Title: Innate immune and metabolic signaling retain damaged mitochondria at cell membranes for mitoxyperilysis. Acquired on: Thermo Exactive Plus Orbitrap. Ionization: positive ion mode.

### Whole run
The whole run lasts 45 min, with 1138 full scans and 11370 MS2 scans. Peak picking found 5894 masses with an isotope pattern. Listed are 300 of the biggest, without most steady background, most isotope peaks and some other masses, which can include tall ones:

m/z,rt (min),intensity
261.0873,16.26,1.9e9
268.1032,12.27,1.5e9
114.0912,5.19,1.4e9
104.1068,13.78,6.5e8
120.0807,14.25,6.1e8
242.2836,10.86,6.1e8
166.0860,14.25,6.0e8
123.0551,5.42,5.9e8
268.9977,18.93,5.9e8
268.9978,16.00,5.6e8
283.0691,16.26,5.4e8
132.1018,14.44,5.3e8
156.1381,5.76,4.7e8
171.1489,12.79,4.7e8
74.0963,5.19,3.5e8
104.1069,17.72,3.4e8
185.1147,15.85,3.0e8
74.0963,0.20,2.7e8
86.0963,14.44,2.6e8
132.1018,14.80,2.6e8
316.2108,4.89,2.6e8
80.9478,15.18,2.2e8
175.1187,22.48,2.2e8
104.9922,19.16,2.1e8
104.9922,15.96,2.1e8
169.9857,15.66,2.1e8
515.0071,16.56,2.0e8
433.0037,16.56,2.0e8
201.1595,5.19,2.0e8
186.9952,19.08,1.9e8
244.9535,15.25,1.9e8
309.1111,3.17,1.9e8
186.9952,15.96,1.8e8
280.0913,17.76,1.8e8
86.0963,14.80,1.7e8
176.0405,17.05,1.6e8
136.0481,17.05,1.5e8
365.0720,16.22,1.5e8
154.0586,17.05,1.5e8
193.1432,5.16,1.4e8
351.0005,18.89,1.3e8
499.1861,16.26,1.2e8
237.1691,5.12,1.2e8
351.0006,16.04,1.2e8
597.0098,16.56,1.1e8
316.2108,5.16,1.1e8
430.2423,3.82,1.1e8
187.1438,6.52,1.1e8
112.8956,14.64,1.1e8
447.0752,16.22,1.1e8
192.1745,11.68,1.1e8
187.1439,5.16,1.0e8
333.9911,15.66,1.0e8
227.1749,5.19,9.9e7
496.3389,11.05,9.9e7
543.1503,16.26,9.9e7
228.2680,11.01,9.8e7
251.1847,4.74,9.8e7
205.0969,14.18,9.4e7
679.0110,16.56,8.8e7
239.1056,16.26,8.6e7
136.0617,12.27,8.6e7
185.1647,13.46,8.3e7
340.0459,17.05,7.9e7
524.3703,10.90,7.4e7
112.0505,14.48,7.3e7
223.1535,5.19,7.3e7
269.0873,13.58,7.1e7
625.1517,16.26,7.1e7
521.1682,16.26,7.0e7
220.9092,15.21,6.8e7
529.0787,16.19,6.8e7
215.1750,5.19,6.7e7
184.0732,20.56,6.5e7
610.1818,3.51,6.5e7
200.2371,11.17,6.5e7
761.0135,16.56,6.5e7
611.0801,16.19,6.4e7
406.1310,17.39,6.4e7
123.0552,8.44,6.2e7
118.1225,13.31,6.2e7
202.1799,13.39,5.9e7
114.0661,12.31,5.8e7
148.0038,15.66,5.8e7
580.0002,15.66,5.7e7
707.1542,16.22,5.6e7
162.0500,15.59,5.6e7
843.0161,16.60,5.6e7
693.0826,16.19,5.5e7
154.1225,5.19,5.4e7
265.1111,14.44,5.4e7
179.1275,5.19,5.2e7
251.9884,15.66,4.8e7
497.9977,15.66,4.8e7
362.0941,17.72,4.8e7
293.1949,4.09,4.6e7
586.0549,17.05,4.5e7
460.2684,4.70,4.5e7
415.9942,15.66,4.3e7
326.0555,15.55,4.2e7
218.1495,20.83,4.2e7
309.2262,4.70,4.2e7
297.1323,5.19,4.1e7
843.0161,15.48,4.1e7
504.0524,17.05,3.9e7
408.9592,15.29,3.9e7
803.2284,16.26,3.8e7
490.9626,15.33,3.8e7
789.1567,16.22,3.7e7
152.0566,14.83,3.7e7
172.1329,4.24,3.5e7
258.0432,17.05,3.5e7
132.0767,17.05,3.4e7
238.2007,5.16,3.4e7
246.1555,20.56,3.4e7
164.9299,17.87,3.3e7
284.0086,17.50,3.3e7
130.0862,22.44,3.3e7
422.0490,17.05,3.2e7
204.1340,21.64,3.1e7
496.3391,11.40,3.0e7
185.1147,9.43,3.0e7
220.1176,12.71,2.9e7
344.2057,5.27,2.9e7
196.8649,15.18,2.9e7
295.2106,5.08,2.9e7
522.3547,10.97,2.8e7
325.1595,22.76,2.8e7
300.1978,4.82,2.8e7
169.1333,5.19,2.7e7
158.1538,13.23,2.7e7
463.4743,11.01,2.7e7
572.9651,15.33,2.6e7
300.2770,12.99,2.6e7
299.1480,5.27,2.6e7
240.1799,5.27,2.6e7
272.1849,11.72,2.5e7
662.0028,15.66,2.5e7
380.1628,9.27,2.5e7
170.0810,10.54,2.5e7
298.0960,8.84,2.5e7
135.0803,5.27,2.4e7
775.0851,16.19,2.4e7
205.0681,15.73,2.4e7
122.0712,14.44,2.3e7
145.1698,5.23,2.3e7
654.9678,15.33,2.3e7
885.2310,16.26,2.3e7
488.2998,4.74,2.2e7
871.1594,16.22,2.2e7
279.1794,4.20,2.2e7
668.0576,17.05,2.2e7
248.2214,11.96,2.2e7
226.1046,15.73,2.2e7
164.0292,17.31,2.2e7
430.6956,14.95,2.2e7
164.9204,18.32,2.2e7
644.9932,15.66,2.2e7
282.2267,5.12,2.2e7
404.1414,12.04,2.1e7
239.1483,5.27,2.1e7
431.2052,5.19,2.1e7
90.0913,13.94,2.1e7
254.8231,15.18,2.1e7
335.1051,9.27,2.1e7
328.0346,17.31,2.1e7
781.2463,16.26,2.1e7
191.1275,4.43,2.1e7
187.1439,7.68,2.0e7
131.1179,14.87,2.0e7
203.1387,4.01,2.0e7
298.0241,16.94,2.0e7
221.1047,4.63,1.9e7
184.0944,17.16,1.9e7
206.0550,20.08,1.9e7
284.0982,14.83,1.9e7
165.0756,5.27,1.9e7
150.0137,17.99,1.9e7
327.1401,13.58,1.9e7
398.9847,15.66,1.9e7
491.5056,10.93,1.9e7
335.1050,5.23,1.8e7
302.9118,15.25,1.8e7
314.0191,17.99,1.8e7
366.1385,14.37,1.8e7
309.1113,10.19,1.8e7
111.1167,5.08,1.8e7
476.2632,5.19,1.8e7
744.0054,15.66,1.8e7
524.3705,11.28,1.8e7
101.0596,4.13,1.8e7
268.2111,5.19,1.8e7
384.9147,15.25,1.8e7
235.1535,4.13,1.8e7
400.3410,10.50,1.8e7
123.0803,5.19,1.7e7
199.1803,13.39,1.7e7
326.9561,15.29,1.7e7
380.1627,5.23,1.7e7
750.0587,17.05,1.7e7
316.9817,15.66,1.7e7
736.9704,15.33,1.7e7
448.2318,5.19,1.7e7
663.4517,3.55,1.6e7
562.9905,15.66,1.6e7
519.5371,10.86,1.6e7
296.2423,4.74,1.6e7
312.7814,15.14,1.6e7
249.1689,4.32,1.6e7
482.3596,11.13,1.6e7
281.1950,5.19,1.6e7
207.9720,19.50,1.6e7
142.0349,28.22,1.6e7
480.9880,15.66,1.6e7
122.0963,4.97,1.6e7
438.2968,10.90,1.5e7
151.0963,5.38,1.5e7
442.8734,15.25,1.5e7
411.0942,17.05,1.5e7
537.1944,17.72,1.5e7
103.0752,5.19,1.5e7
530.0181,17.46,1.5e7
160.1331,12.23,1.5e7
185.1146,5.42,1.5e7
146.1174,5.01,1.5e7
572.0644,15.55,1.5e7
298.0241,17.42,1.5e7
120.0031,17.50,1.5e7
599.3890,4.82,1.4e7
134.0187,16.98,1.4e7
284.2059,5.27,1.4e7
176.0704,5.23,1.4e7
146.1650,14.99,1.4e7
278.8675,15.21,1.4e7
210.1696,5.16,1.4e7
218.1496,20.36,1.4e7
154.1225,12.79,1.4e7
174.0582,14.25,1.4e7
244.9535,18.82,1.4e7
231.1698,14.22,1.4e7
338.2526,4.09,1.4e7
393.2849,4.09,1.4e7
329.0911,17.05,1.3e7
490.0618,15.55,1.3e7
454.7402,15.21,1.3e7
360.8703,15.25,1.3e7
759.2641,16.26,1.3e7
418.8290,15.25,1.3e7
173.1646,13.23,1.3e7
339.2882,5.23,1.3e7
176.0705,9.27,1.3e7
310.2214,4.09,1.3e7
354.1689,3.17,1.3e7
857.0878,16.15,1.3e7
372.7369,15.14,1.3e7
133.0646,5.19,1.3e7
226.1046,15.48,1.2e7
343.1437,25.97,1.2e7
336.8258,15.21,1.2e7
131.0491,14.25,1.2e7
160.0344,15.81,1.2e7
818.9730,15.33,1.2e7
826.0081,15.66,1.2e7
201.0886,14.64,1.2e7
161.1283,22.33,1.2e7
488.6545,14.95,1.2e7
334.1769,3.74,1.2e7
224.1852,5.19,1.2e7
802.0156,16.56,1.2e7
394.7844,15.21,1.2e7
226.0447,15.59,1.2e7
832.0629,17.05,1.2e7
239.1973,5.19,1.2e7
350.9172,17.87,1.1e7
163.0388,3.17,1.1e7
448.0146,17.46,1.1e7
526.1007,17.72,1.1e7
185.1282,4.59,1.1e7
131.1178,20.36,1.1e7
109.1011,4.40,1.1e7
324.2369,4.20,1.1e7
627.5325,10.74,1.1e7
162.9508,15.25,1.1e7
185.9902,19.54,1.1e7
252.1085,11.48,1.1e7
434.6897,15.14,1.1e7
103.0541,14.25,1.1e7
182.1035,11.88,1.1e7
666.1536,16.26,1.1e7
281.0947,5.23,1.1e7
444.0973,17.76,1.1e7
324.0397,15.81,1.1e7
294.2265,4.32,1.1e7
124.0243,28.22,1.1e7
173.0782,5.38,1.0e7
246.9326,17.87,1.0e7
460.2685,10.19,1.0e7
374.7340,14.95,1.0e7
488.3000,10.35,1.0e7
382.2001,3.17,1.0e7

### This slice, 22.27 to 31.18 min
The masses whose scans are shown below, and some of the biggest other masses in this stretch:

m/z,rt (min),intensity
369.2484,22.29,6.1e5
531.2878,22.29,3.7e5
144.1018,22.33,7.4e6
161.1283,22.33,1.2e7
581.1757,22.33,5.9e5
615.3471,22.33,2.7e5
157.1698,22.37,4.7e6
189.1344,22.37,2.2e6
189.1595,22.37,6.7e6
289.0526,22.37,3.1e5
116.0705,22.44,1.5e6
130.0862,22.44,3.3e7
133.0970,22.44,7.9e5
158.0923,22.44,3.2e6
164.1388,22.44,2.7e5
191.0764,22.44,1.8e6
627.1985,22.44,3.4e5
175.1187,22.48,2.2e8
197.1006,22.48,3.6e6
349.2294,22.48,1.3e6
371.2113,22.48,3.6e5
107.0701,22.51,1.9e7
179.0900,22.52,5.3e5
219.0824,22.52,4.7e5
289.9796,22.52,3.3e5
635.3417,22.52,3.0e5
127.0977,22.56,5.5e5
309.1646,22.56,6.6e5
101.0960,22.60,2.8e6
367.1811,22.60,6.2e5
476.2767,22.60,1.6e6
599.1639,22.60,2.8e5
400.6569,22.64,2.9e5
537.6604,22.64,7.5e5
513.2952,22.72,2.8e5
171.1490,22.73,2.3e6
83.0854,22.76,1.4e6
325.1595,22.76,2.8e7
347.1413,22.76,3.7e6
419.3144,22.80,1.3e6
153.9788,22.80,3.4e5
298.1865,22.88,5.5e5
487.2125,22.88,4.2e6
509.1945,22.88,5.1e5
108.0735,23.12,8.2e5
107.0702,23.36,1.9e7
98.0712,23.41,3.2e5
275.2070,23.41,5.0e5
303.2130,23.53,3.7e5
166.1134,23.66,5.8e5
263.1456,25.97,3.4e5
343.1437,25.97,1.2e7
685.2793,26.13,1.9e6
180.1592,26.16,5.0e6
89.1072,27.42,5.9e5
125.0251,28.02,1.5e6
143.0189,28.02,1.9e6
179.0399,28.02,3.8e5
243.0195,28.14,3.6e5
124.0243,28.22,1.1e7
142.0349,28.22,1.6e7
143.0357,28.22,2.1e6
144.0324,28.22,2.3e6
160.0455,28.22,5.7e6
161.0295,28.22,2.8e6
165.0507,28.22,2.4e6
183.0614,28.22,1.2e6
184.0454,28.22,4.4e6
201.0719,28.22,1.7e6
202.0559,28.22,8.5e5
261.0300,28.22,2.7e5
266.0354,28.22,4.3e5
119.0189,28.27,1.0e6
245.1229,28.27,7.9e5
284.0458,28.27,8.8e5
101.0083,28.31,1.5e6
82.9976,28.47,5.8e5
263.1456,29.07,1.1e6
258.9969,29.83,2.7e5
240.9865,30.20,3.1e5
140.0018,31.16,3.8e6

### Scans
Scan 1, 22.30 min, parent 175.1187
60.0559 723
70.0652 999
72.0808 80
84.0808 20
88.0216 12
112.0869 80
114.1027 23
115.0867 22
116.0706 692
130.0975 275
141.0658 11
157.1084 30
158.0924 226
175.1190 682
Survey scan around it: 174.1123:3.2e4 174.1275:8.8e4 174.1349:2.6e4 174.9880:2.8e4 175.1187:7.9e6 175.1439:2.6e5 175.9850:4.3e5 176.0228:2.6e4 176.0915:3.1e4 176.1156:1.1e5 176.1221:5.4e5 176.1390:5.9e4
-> [M+H]+, C6H14N4O2, N=C(N)NCCCC(N)C(=O)O, Arginine [level 2].
Assigned peaks: 70.0652 C4H8N+ (C2H7N3O2 lost); 72.0808 C4H10N+ (C2H5N3O2 lost); 112.0869 C5H10N3+ (CH5NO2 lost); 114.1027 C5H12N3+ (CH3NO2 lost); 115.0867 C5H11N2O+ (CH4N2O lost); 116.0706 C5H10NO2+ (CH5N3 lost); 130.0975 C5H12N3O+ (CH3NO lost); 157.1084 C6H13N4O+ (H2O lost); 158.0924 C6H12N3O2+ (NH3 lost); 175.1190 precursor

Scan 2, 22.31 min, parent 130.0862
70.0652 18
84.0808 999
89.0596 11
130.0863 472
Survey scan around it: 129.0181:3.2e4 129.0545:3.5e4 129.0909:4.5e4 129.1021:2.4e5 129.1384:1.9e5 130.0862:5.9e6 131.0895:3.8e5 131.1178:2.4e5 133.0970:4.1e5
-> Composition C6H12NO2+; not identified further. Possibly formed in the source. (p = 1.00).
Assigned peaks: 84.0808 C5H10N+ (CH2O2 lost); 130.0863 precursor

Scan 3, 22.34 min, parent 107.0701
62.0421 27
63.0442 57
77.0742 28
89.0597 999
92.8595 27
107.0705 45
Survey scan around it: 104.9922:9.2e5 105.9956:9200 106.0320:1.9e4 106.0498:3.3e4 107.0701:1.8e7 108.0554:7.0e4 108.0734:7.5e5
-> Composition C4H11O3+; not identified further. (p = 1.00).
Possible structures for C4H10O3 [M+H]+ (probability): Diethylene glycol, OCCOCCO (0.11); 1,2,4-Butanetriol, OCCC(O)CO (0.07); 3-methoxypropane-1,2-diol, COCC(O)CO (0.03); not listed (0.79)
Assigned peaks: 63.0442 C2H7O2+ (C2H4O lost); 89.0597 C4H9O2+ (H2O lost); 107.0705 precursor

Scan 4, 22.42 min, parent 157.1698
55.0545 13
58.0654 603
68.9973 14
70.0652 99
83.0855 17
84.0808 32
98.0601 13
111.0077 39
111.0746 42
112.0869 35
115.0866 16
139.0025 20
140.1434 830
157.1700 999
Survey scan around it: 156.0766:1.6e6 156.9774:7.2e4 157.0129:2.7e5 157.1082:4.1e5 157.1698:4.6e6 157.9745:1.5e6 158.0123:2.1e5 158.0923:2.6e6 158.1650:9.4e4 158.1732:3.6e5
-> [M+H]+, C9H20N2, CC1(C)CC(N)CC(C)(C)N1, 4-Amino-2,2,6,6-tetramethylpyridine [level 2] Ambiguous: NCCCNC1CCCCC1 fits too.
Assigned peaks: 55.0545 C4H7+ (C5H14N2 lost); 58.0654 C3H8N+ (C6H13N lost); 83.0855 C6H11+ (C3H10N2 lost); 84.0808 C5H10N+ (C4H11N lost); 140.1434 C9H18N+ (NH3 lost); 157.1700 precursor

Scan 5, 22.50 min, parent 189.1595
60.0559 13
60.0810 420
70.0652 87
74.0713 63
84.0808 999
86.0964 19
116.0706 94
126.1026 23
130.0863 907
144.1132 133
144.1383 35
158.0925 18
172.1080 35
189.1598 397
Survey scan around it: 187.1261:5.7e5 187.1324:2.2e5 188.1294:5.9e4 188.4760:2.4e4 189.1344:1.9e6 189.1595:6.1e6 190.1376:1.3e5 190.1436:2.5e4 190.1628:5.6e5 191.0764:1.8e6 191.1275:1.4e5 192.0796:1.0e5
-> Composition C9H21N2O2+; not identified further. (p = 1.00).
Assigned peaks: 60.0810 C3H10N+ (C6H11NO2 lost); 70.0652 C4H8N+ (C5H13NO2 lost); 84.0808 C5H10N+ (C4H11NO2 lost); 116.0706 C5H10NO2+ (C4H11N lost); 130.0863 C6H12NO2+ (C3H9N lost); 189.1598 precursor

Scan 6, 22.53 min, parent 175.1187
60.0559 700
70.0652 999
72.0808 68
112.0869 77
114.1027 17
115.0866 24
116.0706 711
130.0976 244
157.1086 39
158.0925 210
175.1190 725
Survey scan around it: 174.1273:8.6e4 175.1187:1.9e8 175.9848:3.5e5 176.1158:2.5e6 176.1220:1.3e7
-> [M+H]+, C6H14N4O2, N=C(N)NCCCC(N)C(=O)O, Arginine [level 2].
Assigned peaks: 70.0652 C4H8N+ (C2H7N3O2 lost); 72.0808 C4H10N+ (C2H5N3O2 lost); 112.0869 C5H10N3+ (CH5NO2 lost); 114.1027 C5H12N3+ (CH3NO2 lost); 115.0866 C5H11N2O+ (CH4N2O lost); 116.0706 C5H10NO2+ (CH5N3 lost); 130.0976 C5H12N3O+ (CH3NO lost); 157.1086 C6H13N4O+ (H2O lost); 158.0925 C6H12N3O2+ (NH3 lost); 175.1190 precursor

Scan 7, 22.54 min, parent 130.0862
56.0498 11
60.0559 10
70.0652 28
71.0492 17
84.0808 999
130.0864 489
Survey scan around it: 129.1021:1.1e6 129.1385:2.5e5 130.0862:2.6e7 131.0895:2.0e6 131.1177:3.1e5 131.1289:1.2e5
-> Composition C6H12NO2+; not identified further. Possibly formed in the source. (p = 1.00).
Assigned peaks: 84.0808 C5H10N+ (CH2O2 lost); 130.0864 precursor

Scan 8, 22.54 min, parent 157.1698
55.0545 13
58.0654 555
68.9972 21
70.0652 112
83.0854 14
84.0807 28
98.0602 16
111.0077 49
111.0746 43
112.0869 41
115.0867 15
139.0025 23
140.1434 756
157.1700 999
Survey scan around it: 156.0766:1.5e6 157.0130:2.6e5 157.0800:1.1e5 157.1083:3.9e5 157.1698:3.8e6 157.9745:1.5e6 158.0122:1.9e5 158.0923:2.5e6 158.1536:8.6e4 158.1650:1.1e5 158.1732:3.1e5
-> [M+H]+ of C9H20N2. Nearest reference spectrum 4-Amino-2,2,6,6-tetramethylpyridine, CC1(C)CC(N)CC(C)(C)N1; the fit is partial, so an isomer is as likely. Could also be NCCCNC1CCCCC1.
Assigned peaks: 55.0545 C4H7+ (C5H14N2 lost); 58.0654 C3H8N+ (C6H13N lost); 83.0854 C6H11+ (C3H10N2 lost); 84.0807 C5H10N+ (C4H11N lost); 140.1434 C9H18N+ (NH3 lost); 157.1700 precursor

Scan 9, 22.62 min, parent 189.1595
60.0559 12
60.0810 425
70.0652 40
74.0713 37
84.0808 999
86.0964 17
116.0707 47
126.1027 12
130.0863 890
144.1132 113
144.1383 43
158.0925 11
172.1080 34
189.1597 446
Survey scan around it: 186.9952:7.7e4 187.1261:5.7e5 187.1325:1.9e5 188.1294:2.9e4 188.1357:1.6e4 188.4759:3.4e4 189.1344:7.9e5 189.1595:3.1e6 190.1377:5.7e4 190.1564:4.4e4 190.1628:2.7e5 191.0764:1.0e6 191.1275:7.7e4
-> Composition C9H21N2O2+; not identified further. (p = 1.00).
Assigned peaks: 60.0810 C3H10N+ (C6H11NO2 lost); 70.0652 C4H8N+ (C5H13NO2 lost); 84.0808 C5H10N+ (C4H11NO2 lost); 116.0707 C5H10NO2+ (C4H11N lost); 130.0863 C6H12NO2+ (C3H9N lost); 144.1383 C8H18NO+ (CH3NO lost); 189.1597 precursor

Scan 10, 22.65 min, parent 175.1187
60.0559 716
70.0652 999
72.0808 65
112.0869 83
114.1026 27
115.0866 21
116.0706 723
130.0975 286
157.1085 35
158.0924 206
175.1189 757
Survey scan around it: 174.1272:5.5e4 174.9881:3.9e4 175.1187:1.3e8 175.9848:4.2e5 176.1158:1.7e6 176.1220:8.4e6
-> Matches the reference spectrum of Arginine. Formula C6H14N4O2, ion [M+H]+, structure N=C(N)NCCCC(N)C(=O)O.
Assigned peaks: 70.0652 C4H8N+ (C2H7N3O2 lost); 72.0808 C4H10N+ (C2H5N3O2 lost); 112.0869 C5H10N3+ (CH5NO2 lost); 114.1026 C5H12N3+ (CH3NO2 lost); 115.0866 C5H11N2O+ (CH4N2O lost); 116.0706 C5H10NO2+ (CH5N3 lost); 130.0975 C5H12N3O+ (CH3NO lost); 157.1085 C6H13N4O+ (H2O lost); 158.0924 C6H12N3O2+ (NH3 lost); 175.1189 precursor

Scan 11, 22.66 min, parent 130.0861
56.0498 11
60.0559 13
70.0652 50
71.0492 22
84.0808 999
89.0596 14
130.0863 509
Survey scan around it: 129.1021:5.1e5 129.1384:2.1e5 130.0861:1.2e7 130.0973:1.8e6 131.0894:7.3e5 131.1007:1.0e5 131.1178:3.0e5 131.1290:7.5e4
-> Composition C6H12NO2+; not identified further. Possibly formed in the source. (p = 1.00).
Assigned peaks: 70.0652 C4H8N+ (C2H4O2 lost); 84.0808 C5H10N+ (CH2O2 lost); 130.0863 precursor

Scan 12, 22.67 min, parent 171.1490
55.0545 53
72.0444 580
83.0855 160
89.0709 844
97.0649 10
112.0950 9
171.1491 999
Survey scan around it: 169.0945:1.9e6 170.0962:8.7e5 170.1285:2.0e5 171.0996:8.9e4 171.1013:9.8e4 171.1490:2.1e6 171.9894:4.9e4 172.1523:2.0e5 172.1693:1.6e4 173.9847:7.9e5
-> Ion C9H19N2O+, likely [M+H]+ of C9H18N2O; structure open. (p = 0.91).
Possible structures for C9H18N2O [M+H]+ (probability): 3-Cyclohexyl-1,1-dimethylurea, CN(C)C(=O)NC1CCCCC1 (0.28); not listed (0.72)
Assigned peaks: 55.0545 C4H7+ (C5H12N2O lost); 72.0444 C3H6NO+ (C6H13N lost); 83.0855 C6H11+ (C3H8N2O lost); 89.0709 C3H9N2O+ (C6H10 lost); 171.1491 precursor

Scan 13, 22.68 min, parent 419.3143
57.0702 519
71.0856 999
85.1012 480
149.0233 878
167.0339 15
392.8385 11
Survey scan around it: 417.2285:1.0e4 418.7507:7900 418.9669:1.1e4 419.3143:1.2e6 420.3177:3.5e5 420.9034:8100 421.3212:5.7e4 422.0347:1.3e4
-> Precursor ion composition C26H43O4+; no structure assigned.
Assigned peaks: 57.0702 C4H9+; 71.0856 C5H11+; 85.1012 C6H13+; 149.0233 C8H5O3+

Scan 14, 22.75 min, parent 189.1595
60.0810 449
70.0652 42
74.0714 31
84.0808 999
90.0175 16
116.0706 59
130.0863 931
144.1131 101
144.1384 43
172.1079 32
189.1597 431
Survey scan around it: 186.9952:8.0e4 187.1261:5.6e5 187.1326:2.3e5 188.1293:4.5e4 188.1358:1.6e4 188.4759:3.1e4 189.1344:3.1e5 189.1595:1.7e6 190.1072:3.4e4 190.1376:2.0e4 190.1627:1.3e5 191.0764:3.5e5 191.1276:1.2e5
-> Composition C9H21N2O2+; not identified further. (p = 1.00).
Assigned peaks: 60.0810 C3H10N+ (C6H11NO2 lost); 70.0652 C4H8N+ (C5H13NO2 lost); 84.0808 C5H10N+ (C4H11NO2 lost); 116.0706 C5H10NO2+ (C4H11N lost); 130.0863 C6H12NO2+ (C3H9N lost); 144.1384 C8H18NO+ (CH3NO lost); 189.1597 precursor

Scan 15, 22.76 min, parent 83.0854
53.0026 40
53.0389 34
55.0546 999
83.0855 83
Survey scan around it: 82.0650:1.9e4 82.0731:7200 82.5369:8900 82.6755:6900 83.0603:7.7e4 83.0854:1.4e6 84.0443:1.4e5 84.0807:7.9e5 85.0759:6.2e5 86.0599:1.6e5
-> Composition C6H11+; not identified further. (p = 0.99).
Assigned peaks: 55.0546 C4H7+ (C2H4 lost); 83.0855 precursor

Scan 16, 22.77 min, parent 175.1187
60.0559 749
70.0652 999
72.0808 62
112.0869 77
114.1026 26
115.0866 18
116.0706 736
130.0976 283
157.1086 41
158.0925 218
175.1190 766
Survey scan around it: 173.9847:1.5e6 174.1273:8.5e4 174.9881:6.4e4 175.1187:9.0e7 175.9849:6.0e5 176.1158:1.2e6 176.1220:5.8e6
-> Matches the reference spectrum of Arginine. Formula C6H14N4O2, ion [M+H]+, structure N(CCCC(N)C(=O)O)C(=N)N.
Assigned peaks: 70.0652 C4H8N+ (C2H7N3O2 lost); 72.0808 C4H10N+ (C2H5N3O2 lost); 112.0869 C5H10N3+ (CH5NO2 lost); 114.1026 C5H12N3+ (CH3NO2 lost); 115.0866 C5H11N2O+ (CH4N2O lost); 116.0706 C5H10NO2+ (CH5N3 lost); 130.0976 C5H12N3O+ (CH3NO lost); 157.1086 C6H13N4O+ (H2O lost); 158.0925 C6H12N3O2+ (NH3 lost); 175.1190 precursor

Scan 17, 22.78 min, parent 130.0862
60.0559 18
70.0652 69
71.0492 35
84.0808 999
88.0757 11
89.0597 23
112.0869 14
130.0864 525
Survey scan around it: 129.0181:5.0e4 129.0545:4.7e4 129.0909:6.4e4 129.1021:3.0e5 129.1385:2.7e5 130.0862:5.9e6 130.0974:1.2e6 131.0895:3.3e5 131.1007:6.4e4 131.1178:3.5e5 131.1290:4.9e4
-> Composition C6H12NO2+; not identified further. Possibly formed in the source. (p = 1.00).
Assigned peaks: 70.0652 C4H8N+ (C2H4O2 lost); 84.0808 C5H10N+ (CH2O2 lost); 130.0864 precursor

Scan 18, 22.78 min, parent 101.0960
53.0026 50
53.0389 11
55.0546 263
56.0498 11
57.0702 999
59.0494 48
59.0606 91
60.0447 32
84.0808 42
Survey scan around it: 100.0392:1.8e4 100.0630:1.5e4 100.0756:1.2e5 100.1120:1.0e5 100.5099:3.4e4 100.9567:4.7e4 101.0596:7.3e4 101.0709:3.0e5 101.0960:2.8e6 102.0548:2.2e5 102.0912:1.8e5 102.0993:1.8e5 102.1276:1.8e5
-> Ion C6H13O+, likely [M+H]+ of C6H12O; structure open. (p = 0.91).
Possible structures (probability): n-Butyl vinyl ether, C=COCCCC as [M+H]+ (0.16); 2-Butoxyethanol, CCCCOCCO as [M+H-H2O]+ (0.04); 1-ethenoxy-2-methylpropane, C=COCC(C)C as [M+H]+ (0.04); 3-methylpentanal, CCC(C)CC=O as [M+H]+ (0.03); 3,3-Dimethylbutyraldehyde, CC(C)(C)CC=O as [M+H]+ (0.03); not listed (0.70)
Assigned peaks: 55.0546 C4H7+ (C2H6O lost); 57.0702 C4H9+ (C2H4O lost); 59.0494 C3H7O+ (C3H6 lost)

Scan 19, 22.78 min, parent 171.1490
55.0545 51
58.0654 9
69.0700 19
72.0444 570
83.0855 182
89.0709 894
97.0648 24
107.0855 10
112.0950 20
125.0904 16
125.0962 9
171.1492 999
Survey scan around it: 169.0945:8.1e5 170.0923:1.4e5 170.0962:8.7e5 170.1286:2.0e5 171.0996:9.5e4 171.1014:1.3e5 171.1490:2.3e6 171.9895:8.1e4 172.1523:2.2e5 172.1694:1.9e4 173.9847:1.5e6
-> Ion C9H19N2O+, likely [M+H]+ of C9H18N2O; structure open. (p = 0.90).
Possible structures for C9H18N2O [M+H]+ (probability): 3-Cyclohexyl-1,1-dimethylurea, CN(C)C(=O)NC1CCCCC1 (0.28); not listed (0.72)
Assigned peaks: 55.0545 C4H7+ (C5H12N2O lost); 72.0444 C3H6NO+ (C6H13N lost); 83.0855 C6H11+ (C3H8N2O lost); 89.0709 C3H9N2O+ (C6H10 lost); 171.1492 precursor

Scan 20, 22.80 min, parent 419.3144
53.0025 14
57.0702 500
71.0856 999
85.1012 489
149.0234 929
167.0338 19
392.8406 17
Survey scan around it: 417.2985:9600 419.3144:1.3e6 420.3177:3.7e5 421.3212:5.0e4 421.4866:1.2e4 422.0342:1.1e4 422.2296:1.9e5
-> The ion is best explained as C26H43O4+.
Assigned peaks: 57.0702 C4H9+; 71.0856 C5H11+; 85.1012 C6H13+; 149.0234 C8H5O3+

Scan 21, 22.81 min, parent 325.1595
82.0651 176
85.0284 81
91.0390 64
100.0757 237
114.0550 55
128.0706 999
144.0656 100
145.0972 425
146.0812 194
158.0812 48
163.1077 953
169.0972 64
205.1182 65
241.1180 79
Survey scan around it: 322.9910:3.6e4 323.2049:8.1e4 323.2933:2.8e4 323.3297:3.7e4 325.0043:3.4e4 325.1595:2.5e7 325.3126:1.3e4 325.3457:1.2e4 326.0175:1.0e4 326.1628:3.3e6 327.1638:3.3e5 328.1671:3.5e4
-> [M+H]+ of C12H24N2O8; probably 5-(beta-galactosyloxy)-lysine, NCC(CCC(N)C(=O)O)OC1OC(CO)C(O)C(O)C1O or a near isomer. (p = 0.72).
Assigned peaks: 82.0651 C5H8N+; 85.0284 C4H5O2+; 91.0390 C3H7O3+; 100.0757 C5H10NO+; 114.0550 C5H8NO2+; 128.0706 C6H10NO2+ (C6H15NO6 lost); 144.0656 C6H10NO3+ (C6H15NO5 lost); 145.0972 C6H13N2O2+ (C6H12O6 lost); 146.0812 C6H12NO3+ (C6H13NO5 lost); 158.0812 C7H12NO3+ (C5H13NO5 lost); 163.1077 C6H15N2O3+ (C6H10O5 lost); 169.0972 C8H13N2O2+; 205.1182 C8H17N2O4+ (C4H8O4 lost); 241.1180 C11H17N2O4+

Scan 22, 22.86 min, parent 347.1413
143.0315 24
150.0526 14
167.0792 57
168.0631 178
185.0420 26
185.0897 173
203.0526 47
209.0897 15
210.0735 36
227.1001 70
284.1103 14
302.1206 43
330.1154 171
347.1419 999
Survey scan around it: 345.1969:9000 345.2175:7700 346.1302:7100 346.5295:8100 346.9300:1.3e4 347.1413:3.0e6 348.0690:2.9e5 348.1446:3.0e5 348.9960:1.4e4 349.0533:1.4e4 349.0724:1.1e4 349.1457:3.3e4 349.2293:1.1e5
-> Appears at about the same time as scan 21, and the two masses fit one molecule, C12H24N2O8, as [M+H]+ there and [M+Na]+ here. The ion is then C12H24N2NaO8+.
Possible structures for C12H24N2O8 [M+Na]+ (probability): 5-(beta-galactosyloxy)-lysine, NCC(CCC(N)C(=O)O)OC1OC(CO)C(O)C(O)C1O (0.21); NCC(O)CCC(NC1OC(CO)C(O)C(O)C1O)C(=O)O (0.03); not listed (0.76)
Assigned peaks: 143.0315 C4H8NaO4+; 150.0526 C6H9NNaO2+ (C6H15NO6 lost); 167.0792 C6H12N2NaO2+ (C6H12O6 lost); 168.0631 C6H11NNaO3+ (C6H13NO5 lost); 185.0420 C6H10NaO5+ (C6H14N2O3 lost); 185.0897 C6H14N2NaO3+ (C6H10O5 lost); 203.0526 C6H12NaO6+ (C6H12N2O2 lost); 209.0897 C8H14N2NaO3+ (C4H10O5 lost); 210.0735 C8H13NNaO4+ (C4H11NO4 lost); 227.1001 C8H16N2NaO4+ (C4H8O4 lost); 284.1103 C11H19NNaO6+ (CH5NO2 lost); 302.1206 C11H21NNaO7+ (CH3NO lost); 330.1154 C12H21NNaO8+ (NH3 lost); 347.1419 precursor

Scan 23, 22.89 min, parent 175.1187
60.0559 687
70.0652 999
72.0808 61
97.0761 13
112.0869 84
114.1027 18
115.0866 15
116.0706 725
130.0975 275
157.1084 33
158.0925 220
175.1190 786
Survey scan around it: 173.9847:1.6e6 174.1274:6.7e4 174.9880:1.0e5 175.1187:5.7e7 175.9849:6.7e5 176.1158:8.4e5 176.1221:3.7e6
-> Neutral formula C6H14N4O2 ([M+H]+); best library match Arginine, SMILES N=C(N)NCCCC(N)C(=O)O.
Assigned peaks: 70.0652 C4H8N+ (C2H7N3O2 lost); 72.0808 C4H10N+ (C2H5N3O2 lost); 112.0869 C5H10N3+ (CH5NO2 lost); 114.1027 C5H12N3+ (CH3NO2 lost); 115.0866 C5H11N2O+ (CH4N2O lost); 116.0706 C5H10NO2+ (CH5N3 lost); 130.0975 C5H12N3O+ (CH3NO lost); 157.1084 C6H13N4O+ (H2O lost); 158.0925 C6H12N3O2+ (NH3 lost); 175.1190 precursor

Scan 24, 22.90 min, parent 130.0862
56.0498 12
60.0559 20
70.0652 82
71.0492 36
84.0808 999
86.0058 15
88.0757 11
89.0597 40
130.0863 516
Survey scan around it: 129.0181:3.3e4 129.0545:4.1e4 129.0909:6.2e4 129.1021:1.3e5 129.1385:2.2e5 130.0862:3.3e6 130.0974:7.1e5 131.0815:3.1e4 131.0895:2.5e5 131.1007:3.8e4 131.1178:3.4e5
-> Ion C6H12NO2+, likely [M+H]+ of C6H11NO2; structure open. (p = 0.96).
Possible structures for C6H11NO2 [M+H]+ (probability): Pipecolic acid, O=C(O)C1CCCCN1 (0.37); cycloleucine, NC1(C(=O)O)CCCC1 (0.04); N-Methyl-L-proline, CN1CCCC1C(=O)O (0.04); not listed (0.55)
Assigned peaks: 70.0652 C4H8N+ (C2H4O2 lost); 84.0808 C5H10N+ (CH2O2 lost); 89.0597 C4H9O2+ (C2H3N lost); 130.0863 precursor

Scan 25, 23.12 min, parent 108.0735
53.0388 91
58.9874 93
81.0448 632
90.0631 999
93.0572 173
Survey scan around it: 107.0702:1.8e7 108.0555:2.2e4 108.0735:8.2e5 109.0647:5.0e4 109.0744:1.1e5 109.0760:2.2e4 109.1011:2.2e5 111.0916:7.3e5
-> Ion formula probably C4H11O3+. What was isolated is the M+1 isotope of that ion.

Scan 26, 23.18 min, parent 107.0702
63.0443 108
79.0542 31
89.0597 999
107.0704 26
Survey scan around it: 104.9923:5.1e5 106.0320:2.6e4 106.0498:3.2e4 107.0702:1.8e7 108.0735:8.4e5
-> Likely Diethylene glycol, OCCOCCO (C4H10O3, [M+H]+). (p = 0.71).
Possible structures for C4H10O3 [M+H]+ (probability): Diethylene glycol, OCCOCCO (0.71); not listed (0.29)
Assigned peaks: 63.0443 C2H7O2+ (C2H4O lost); 89.0597 C4H9O2+ (H2O lost); 107.0704 precursor

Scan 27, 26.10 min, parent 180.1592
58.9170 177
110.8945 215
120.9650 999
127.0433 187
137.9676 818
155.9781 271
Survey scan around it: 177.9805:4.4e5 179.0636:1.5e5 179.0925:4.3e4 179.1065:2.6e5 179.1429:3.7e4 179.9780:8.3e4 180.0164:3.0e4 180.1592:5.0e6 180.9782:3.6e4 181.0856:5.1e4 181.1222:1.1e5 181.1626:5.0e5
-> Likely inorganic or metal-containing ion. (p = 0.80)

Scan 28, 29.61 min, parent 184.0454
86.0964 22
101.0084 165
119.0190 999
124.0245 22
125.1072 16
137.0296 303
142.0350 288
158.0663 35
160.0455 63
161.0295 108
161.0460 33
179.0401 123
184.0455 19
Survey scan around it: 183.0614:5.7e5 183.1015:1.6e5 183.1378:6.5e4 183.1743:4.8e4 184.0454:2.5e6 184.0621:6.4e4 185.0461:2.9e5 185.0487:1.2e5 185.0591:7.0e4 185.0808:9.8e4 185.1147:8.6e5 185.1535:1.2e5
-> Likely magnesium adduct ion: MgC6H10NO4+. (p = 0.63)

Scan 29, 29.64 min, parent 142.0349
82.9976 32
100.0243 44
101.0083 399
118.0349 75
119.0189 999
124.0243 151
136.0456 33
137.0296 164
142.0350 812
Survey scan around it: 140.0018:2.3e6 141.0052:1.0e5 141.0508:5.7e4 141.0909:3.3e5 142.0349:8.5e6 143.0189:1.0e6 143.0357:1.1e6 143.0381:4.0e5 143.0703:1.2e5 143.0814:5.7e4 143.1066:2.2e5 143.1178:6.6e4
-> Likely magnesium adduct ion: MgC4H8NO3+. (p = 0.95)

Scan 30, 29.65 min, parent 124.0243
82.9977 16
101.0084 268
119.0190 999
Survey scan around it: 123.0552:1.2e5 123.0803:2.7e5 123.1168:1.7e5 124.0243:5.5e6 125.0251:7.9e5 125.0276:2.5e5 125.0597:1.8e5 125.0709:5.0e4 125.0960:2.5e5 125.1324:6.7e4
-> Likely magnesium adduct ion: MgC4H6NO2+. (p = 0.91)

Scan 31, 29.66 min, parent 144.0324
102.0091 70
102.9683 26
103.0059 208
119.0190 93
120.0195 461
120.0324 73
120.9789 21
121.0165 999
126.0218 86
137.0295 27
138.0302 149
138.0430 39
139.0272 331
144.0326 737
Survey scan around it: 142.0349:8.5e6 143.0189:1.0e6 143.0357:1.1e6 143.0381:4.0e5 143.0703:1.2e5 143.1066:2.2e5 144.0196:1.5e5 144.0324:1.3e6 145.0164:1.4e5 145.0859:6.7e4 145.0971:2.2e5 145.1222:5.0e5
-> Likely calcium adduct ion: CaC4H10NO2+. (p = 0.57)

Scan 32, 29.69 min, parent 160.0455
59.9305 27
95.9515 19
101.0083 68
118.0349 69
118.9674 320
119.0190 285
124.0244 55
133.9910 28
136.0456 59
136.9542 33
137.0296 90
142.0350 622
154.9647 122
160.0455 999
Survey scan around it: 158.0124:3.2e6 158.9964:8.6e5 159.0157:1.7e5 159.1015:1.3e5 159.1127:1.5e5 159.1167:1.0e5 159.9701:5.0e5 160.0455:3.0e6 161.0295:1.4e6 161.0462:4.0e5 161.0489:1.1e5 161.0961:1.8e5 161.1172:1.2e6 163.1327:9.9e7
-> Likely magnesium adduct ion: MgC4H10NO4+. (p = 0.84)

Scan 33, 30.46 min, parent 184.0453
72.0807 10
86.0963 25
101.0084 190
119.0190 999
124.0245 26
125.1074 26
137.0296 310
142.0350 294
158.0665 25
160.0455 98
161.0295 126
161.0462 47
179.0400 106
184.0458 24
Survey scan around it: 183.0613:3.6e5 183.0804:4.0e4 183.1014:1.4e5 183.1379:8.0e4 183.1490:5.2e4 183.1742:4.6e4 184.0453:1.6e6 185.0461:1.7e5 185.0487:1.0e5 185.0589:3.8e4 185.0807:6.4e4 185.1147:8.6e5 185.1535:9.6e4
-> Likely magnesium adduct ion: MgC6H10NO4+. (p = 0.63)

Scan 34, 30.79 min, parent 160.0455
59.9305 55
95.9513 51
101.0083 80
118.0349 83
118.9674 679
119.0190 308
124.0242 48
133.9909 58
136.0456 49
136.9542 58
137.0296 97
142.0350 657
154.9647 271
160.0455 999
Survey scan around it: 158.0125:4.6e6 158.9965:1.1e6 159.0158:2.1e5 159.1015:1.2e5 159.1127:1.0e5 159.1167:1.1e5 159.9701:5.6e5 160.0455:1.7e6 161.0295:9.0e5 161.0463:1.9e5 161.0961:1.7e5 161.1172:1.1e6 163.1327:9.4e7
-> Likely magnesium adduct ion: MgC4H10NO4+. (p = 0.84)

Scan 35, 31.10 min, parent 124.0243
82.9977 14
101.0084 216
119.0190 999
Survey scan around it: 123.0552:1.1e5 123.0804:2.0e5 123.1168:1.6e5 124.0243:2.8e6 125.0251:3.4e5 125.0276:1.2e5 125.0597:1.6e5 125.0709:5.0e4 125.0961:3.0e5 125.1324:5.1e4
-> Likely magnesium adduct ion: MgC4H6NO2+. (p = 0.91)

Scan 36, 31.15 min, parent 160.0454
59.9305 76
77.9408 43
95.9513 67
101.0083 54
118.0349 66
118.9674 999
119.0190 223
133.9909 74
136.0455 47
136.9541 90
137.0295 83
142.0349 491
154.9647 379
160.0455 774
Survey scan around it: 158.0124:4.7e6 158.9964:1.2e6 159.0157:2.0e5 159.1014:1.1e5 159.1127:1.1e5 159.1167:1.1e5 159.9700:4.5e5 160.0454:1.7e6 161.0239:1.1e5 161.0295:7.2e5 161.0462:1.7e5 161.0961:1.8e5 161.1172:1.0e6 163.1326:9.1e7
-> Likely magnesium adduct ion: MgC4H10NO4+. (p = 0.84)

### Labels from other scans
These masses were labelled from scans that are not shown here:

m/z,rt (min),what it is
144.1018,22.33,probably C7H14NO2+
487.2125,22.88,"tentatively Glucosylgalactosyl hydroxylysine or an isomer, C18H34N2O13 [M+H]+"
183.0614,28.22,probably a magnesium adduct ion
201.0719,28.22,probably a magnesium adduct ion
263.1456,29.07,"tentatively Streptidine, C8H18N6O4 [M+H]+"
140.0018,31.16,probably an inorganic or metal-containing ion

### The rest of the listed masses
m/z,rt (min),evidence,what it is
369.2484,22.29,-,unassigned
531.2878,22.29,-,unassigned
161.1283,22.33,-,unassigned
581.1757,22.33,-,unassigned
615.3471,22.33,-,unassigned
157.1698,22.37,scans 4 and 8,"putatively 4-Amino-2,2,6,6-tetramethylpyridine or an isomer, C9H20N2 [M+H]+, usually a lab contaminant"
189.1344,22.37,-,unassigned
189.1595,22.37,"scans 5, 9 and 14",C9H21N2O2+
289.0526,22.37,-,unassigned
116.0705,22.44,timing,probably an in-source fragment of the molecule that gives 175.1187 (putatively Arginine)
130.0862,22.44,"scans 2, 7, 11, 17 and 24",probably C6H11NO2 [M+H]+
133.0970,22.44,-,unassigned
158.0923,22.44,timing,probably [M+H-NH3]+ of the molecule that gives 175.1187 (putatively Arginine)
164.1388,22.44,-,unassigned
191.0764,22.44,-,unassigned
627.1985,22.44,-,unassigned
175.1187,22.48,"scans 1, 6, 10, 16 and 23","putatively Arginine, C6H14N4O2 [M+H]+"
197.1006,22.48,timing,probably [M+Na]+ of the molecule that gives 175.1187 (putatively Arginine)
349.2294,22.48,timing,probably [2M+H]+ of the molecule that gives 175.1187 (putatively Arginine)
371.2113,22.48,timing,probably [2M+Na]+ of the molecule that gives 175.1187 (putatively Arginine)
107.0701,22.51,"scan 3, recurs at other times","C4H11O3+ (perhaps background, or a peak's tail)"
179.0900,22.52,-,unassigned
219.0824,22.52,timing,probably [M+2Na-H]+ of the molecule that gives 175.1187 (putatively Arginine)
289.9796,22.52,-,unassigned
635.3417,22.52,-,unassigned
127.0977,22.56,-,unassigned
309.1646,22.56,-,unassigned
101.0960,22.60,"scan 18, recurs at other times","probably C6H12O [M+H]+ (perhaps background, or a peak's tail)"
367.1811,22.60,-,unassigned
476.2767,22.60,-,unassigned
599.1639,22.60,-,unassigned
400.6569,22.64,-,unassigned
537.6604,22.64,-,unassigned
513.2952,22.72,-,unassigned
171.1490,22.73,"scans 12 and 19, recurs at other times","probably C9H18N2O [M+H]+ (perhaps background, or a peak's tail)"
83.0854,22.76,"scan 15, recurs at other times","C6H11+ (perhaps background, or a peak's tail)"
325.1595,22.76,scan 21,"likely 5-(beta-galactosyloxy)-lysine or an isomer, C12H24N2O8 [M+H]+"
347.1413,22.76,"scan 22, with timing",probably [M+Na]+ of the molecule that gives 325.1595 (likely 5-(beta-galactosyloxy)-lysine or an isomer)
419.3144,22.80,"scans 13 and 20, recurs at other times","C26H43O4+ (perhaps background, or a peak's tail)"
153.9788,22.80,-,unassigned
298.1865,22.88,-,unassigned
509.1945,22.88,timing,probably [M+Na]+ of the molecule that gives 487.2125 (tentatively Glucosylgalactosyl hydroxylysine or an isomer)
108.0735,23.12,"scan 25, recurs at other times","perhaps an isotope peak of C4H11O3+ (perhaps background, or a peak's tail)"
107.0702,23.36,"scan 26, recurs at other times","likely Diethylene glycol, C4H10O3 [M+H]+, usually a lab contaminant (perhaps background, or a peak's tail)"
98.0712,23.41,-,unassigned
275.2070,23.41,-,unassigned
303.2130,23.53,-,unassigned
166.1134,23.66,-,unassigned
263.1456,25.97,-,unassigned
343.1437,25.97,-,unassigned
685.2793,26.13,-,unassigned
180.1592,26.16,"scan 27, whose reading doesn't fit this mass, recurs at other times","unassigned (perhaps background, or a peak's tail)"
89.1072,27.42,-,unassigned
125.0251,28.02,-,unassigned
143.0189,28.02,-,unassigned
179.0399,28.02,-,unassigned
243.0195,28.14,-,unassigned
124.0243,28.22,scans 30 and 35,probably a magnesium adduct ion
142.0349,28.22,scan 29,probably a magnesium adduct ion
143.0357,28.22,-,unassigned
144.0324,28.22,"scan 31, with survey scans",probably an isotope peak of 142.0349
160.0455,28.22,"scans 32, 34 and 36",probably a magnesium adduct ion
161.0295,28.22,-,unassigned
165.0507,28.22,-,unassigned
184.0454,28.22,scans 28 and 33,probably a magnesium adduct ion
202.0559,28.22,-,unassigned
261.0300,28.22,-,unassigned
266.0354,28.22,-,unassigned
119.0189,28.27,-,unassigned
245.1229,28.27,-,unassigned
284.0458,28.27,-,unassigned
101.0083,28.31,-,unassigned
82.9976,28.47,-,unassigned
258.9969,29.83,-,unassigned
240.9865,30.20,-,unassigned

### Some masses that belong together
- At 22.48 min, 7 masses probably come from one molecule, putatively Arginine (C6H14N4O2): 175.1187 [M+H]+, 197.1006 [M+Na]+, 219.0824 [M+2Na-H]+, 349.2294 [2M+H]+, 371.2113 [2M+Na]+, 158.0923 [M+H-NH3]+ and 116.0705 fragment.
- At 22.76 min, 2 masses probably come from one molecule, likely 5-(beta-galactosyloxy)-lysine or an isomer (C12H24N2O8): 325.1595 [M+H]+ and 347.1413 [M+Na]+.
- At 22.88 min, 2 masses probably come from one molecule, tentatively Glucosylgalactosyl hydroxylysine or an isomer (C18H34N2O13): 487.2125 [M+H]+ and 509.1945 [M+Na]+.